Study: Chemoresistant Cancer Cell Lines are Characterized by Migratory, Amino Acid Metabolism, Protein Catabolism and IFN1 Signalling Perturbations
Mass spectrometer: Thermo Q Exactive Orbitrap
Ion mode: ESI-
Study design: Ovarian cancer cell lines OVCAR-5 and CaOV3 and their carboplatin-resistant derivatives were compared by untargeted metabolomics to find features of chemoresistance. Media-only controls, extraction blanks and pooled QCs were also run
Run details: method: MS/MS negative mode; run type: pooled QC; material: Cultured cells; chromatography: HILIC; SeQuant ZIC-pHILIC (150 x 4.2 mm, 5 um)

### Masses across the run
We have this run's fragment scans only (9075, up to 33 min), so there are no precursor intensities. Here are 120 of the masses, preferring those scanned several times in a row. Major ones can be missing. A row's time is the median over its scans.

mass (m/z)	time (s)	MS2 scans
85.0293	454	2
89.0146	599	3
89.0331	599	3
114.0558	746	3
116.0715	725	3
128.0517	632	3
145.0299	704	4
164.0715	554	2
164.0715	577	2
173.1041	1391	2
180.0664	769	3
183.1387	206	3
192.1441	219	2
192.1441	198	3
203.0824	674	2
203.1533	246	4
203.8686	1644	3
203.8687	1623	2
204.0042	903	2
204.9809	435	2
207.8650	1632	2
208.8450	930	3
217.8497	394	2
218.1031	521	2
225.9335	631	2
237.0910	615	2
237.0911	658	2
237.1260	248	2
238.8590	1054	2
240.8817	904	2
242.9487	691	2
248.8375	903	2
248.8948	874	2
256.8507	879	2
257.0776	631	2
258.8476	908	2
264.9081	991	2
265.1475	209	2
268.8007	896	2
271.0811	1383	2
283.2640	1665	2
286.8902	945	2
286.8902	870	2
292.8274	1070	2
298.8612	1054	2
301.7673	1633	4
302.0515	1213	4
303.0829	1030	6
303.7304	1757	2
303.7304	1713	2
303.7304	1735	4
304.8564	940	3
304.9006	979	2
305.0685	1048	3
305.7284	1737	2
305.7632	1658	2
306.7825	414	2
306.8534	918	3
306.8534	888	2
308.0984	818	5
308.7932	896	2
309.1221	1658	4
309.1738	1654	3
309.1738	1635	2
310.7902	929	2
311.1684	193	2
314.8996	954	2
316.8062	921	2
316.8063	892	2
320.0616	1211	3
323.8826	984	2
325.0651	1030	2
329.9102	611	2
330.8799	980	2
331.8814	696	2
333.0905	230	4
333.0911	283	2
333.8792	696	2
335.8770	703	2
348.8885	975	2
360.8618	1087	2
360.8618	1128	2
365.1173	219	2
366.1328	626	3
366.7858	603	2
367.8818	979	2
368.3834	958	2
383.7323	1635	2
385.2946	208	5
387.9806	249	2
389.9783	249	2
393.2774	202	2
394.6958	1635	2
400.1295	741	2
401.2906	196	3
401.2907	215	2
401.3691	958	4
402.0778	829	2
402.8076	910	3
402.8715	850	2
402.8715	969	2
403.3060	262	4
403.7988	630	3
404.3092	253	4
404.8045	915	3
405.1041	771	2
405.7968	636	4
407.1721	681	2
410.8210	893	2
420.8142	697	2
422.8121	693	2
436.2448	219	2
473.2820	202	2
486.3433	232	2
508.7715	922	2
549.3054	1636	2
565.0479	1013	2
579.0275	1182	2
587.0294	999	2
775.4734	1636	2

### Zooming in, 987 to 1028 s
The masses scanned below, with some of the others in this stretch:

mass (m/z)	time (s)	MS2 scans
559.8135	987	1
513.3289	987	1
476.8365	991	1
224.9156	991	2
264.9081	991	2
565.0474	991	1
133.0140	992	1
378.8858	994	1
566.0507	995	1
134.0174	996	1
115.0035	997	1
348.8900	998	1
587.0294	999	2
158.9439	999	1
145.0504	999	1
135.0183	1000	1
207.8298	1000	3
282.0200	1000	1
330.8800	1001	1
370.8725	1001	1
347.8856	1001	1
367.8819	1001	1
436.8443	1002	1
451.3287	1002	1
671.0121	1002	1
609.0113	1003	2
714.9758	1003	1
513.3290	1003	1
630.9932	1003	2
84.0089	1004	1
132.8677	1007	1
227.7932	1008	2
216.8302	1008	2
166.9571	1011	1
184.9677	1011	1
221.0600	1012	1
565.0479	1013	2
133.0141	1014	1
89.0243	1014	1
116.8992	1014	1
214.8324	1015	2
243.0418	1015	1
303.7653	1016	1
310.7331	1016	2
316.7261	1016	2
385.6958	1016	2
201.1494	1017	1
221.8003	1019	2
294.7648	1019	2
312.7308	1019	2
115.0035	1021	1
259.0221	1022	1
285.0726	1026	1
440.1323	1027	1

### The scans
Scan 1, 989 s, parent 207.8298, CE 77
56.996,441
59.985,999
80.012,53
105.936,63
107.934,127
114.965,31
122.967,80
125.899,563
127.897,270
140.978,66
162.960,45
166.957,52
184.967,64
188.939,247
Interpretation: Likely inorganic or metal-containing ion.

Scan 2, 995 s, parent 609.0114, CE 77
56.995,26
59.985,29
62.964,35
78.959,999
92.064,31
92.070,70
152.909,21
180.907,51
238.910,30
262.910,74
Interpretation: Likely inorganic or metal-containing ion.

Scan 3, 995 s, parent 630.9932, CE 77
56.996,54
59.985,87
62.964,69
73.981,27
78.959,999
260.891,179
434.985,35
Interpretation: Likely inorganic or metal-containing ion.

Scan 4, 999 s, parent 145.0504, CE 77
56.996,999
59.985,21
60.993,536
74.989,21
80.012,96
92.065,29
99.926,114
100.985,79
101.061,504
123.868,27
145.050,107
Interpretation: Composition C6H9O4-; not identified further. The spectrum may be mixed.

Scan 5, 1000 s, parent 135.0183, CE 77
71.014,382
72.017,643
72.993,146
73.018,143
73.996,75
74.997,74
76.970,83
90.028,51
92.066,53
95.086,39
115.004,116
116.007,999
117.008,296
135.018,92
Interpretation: No formula scored well. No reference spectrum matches. The spectrum may be mixed.

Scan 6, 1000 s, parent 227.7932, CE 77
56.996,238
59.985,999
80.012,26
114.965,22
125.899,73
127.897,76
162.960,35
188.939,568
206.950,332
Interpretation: Likely inorganic or metal-containing ion.

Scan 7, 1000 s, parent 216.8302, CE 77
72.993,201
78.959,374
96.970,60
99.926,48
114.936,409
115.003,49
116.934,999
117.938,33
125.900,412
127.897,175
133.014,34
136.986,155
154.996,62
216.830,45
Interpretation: Likely inorganic or metal-containing ion.

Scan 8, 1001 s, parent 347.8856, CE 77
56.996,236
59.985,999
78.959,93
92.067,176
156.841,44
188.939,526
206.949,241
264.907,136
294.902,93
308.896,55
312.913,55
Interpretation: Likely inorganic or metal-containing ion.

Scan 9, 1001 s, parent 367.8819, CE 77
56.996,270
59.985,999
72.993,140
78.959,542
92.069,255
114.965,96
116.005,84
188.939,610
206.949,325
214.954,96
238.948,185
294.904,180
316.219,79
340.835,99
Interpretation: Likely inorganic or metal-containing ion.

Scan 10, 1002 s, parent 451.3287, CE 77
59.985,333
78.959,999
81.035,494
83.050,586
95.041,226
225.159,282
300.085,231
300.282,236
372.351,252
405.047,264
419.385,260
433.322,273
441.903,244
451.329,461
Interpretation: No formula scored well. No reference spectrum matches.

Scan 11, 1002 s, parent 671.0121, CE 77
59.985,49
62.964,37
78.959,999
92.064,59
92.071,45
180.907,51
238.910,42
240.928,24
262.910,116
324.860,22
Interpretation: Likely inorganic or metal-containing ion.

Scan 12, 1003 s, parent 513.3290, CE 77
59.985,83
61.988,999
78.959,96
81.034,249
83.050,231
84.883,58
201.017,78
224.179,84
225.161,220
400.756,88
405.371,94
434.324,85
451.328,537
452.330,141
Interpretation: Candidate ion formulas, none certain: C25H45N4O7-, score 0.08. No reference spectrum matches.

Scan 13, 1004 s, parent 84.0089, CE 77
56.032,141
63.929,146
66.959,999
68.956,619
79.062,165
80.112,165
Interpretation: Tentative composition C3H2NO2-.

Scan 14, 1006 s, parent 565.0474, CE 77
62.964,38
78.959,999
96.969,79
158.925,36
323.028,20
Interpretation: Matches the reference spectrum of Uridine diphosphate glucose. Formula C15H24N2O17P2, ion [M-H]-, structure C1(O)C(O)C(CO)OC(OP(=O)(O)OP(=O)(O)OCC2OC(n3ccc(=O)[nH]c3=O)C(O)C2O)C1O. No standard was run, so an isomer is possible. Compound class: Nucleosides, nucleotides, and analogues > Pyrimidine nucleotides.
Peak formulas, by exact mass: 78.959 O3P-; 96.969 H2O4P-

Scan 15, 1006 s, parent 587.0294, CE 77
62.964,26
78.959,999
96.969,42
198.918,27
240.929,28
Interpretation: Tentatively Uridine diphosphate glucose, O=c1nc(O)ccn1C1OC(COP(=O)(O)OP(=O)(O)OC2OC(CO)C(O)C(O)C2O)C(O)C1O or a related isomer (C15H24N2O17P2, [M+Na-2H]-). Class: Pyrimidine nucleotides. Another ion of the same compound would help confirm this.
Peak formulas, by exact mass: 78.959 O3P-; 96.969 H2O4P-

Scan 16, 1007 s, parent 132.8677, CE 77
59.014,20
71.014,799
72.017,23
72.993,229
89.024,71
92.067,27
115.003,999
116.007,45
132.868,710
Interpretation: No formula scored well. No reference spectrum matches. The spectrum may be mixed.

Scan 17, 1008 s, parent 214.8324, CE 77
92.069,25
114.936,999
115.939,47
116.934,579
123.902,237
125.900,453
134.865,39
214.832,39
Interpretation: Likely inorganic or metal-containing ion.

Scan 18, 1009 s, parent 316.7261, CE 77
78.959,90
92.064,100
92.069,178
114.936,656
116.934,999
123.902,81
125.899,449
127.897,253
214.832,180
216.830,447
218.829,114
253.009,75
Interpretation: Likely inorganic or metal-containing ion.

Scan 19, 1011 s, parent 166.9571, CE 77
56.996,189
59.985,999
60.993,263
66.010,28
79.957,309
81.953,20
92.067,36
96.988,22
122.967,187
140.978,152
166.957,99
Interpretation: Likely inorganic or metal-containing ion.

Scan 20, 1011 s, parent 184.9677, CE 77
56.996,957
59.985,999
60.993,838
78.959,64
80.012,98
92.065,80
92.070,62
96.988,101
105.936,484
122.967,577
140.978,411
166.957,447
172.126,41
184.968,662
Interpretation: Mass differences fit H2O to 166.957, CO2 to 140.978. No formula scored well. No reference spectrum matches.

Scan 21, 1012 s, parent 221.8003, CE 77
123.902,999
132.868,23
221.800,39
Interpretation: Likely inorganic or metal-containing ion.

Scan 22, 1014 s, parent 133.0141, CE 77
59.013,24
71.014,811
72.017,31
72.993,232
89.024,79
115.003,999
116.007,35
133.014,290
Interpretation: Composition C4H5O5-; not identified further. Class: Hydroxy acids and derivatives.
Peak formulas, by exact mass: 71.014 C3H3O2- (CH2O3 lost); 72.993 C2HO3- (C2H4O2 lost); 89.024 C3H5O3- (CO2 lost); 115.003 C4H3O4- (H2O lost); 133.014 precursor

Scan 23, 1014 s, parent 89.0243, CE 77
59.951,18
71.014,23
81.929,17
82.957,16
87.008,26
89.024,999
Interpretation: Likely formula C3H6O3 ([M-H]-, ion C3H5O3-).

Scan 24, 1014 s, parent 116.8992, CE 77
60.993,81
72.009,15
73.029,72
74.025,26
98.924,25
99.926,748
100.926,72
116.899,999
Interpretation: Likely inorganic or metal-containing ion.

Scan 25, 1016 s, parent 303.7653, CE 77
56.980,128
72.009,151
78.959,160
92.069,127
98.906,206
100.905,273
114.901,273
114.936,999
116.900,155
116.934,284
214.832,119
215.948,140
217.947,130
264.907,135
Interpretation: Likely inorganic or metal-containing ion. The spectrum may be mixed.

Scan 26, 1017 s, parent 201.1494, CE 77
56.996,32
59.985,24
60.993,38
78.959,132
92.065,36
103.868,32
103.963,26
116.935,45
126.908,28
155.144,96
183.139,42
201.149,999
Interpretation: Composition C11H21O3-; not identified further.

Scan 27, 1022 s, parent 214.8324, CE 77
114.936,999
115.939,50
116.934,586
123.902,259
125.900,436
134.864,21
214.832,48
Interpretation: Likely inorganic or metal-containing ion.

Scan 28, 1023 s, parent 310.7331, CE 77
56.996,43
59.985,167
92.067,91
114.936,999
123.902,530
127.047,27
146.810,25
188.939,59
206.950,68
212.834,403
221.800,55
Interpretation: Likely inorganic or metal-containing ion.

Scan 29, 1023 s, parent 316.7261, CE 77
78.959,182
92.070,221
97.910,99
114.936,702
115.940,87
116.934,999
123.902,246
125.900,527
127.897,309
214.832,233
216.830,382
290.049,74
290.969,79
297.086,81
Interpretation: Likely inorganic or metal-containing ion.

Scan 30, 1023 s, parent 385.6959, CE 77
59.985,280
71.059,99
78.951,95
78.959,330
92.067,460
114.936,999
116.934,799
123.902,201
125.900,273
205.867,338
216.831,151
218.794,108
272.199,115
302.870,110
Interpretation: Likely inorganic or metal-containing ion.

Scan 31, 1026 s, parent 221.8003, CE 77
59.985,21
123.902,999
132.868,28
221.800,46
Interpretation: Likely inorganic or metal-containing ion.

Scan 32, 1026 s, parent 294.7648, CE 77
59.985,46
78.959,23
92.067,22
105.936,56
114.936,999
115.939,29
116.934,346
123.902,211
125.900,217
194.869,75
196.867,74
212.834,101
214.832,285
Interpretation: Likely inorganic or metal-containing ion.

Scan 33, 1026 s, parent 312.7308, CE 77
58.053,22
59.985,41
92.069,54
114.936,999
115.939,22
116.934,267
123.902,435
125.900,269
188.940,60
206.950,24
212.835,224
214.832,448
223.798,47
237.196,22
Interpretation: Likely inorganic or metal-containing ion.

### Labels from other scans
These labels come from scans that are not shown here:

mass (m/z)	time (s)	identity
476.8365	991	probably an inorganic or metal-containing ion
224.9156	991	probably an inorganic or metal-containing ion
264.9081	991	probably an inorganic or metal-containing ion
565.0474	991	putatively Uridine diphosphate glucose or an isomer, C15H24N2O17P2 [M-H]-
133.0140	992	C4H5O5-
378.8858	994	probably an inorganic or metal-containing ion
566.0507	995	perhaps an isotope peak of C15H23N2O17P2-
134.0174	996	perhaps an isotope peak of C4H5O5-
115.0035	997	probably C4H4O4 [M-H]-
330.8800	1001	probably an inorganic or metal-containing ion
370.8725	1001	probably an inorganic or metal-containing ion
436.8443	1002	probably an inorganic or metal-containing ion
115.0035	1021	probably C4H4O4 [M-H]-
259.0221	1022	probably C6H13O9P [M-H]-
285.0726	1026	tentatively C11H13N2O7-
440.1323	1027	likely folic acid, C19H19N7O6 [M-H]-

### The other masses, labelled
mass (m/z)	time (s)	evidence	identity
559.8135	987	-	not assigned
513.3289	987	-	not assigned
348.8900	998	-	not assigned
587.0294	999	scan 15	tentatively Uridine diphosphate glucose or an isomer, C15H24N2O17P2 [M+Na-2H]-
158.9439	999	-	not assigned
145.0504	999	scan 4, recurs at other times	probably C6H9O4- (the spectrum may be mixed) (perhaps background, or a peak's tail)
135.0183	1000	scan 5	not assigned
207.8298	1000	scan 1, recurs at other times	probably an inorganic or metal-containing ion (perhaps background, or a peak's tail)
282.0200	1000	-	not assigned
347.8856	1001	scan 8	probably an inorganic or metal-containing ion
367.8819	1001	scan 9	probably an inorganic or metal-containing ion
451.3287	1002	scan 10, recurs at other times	not assigned (perhaps background, or a peak's tail)
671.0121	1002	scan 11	probably an inorganic or metal-containing ion
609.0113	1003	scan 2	probably an inorganic or metal-containing ion
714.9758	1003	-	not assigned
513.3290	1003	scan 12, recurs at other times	not assigned (perhaps background, or a peak's tail)
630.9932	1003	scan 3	probably an inorganic or metal-containing ion
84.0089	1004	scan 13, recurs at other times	tentatively C3H2NO2- (perhaps background, or a peak's tail)
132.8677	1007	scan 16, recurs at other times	not assigned (perhaps background, or a peak's tail)
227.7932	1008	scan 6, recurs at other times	probably an inorganic or metal-containing ion (perhaps background, or a peak's tail)
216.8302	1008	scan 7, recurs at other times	probably an inorganic or metal-containing ion (perhaps background, or a peak's tail)
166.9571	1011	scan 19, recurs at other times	probably an inorganic or metal-containing ion (perhaps background, or a peak's tail)
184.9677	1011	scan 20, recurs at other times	not assigned (perhaps background, or a peak's tail)
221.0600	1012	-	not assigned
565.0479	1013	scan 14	putatively Uridine diphosphate glucose or an isomer, C15H24N2O17P2 [M-H]-
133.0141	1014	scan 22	C4H5O5-
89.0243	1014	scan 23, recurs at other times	probably C3H6O3 [M-H]- (perhaps background, or a peak's tail)
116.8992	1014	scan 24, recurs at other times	probably an inorganic or metal-containing ion (perhaps background, or a peak's tail)
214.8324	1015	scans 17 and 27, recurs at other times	probably an inorganic or metal-containing ion (perhaps background, or a peak's tail)
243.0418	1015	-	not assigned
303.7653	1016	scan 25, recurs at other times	probably an inorganic or metal-containing ion (perhaps background, or a peak's tail)
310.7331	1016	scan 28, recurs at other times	probably an inorganic or metal-containing ion (perhaps background, or a peak's tail)
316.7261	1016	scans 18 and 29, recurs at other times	probably an inorganic or metal-containing ion (perhaps background, or a peak's tail)
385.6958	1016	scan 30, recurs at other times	probably an inorganic or metal-containing ion (perhaps background, or a peak's tail)
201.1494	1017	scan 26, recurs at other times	probably C11H21O3- (perhaps background, or a peak's tail)
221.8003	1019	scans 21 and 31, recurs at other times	probably an inorganic or metal-containing ion (perhaps background, or a peak's tail)
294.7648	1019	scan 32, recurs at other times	probably an inorganic or metal-containing ion (perhaps background, or a peak's tail)
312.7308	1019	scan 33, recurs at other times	probably an inorganic or metal-containing ion (perhaps background, or a peak's tail)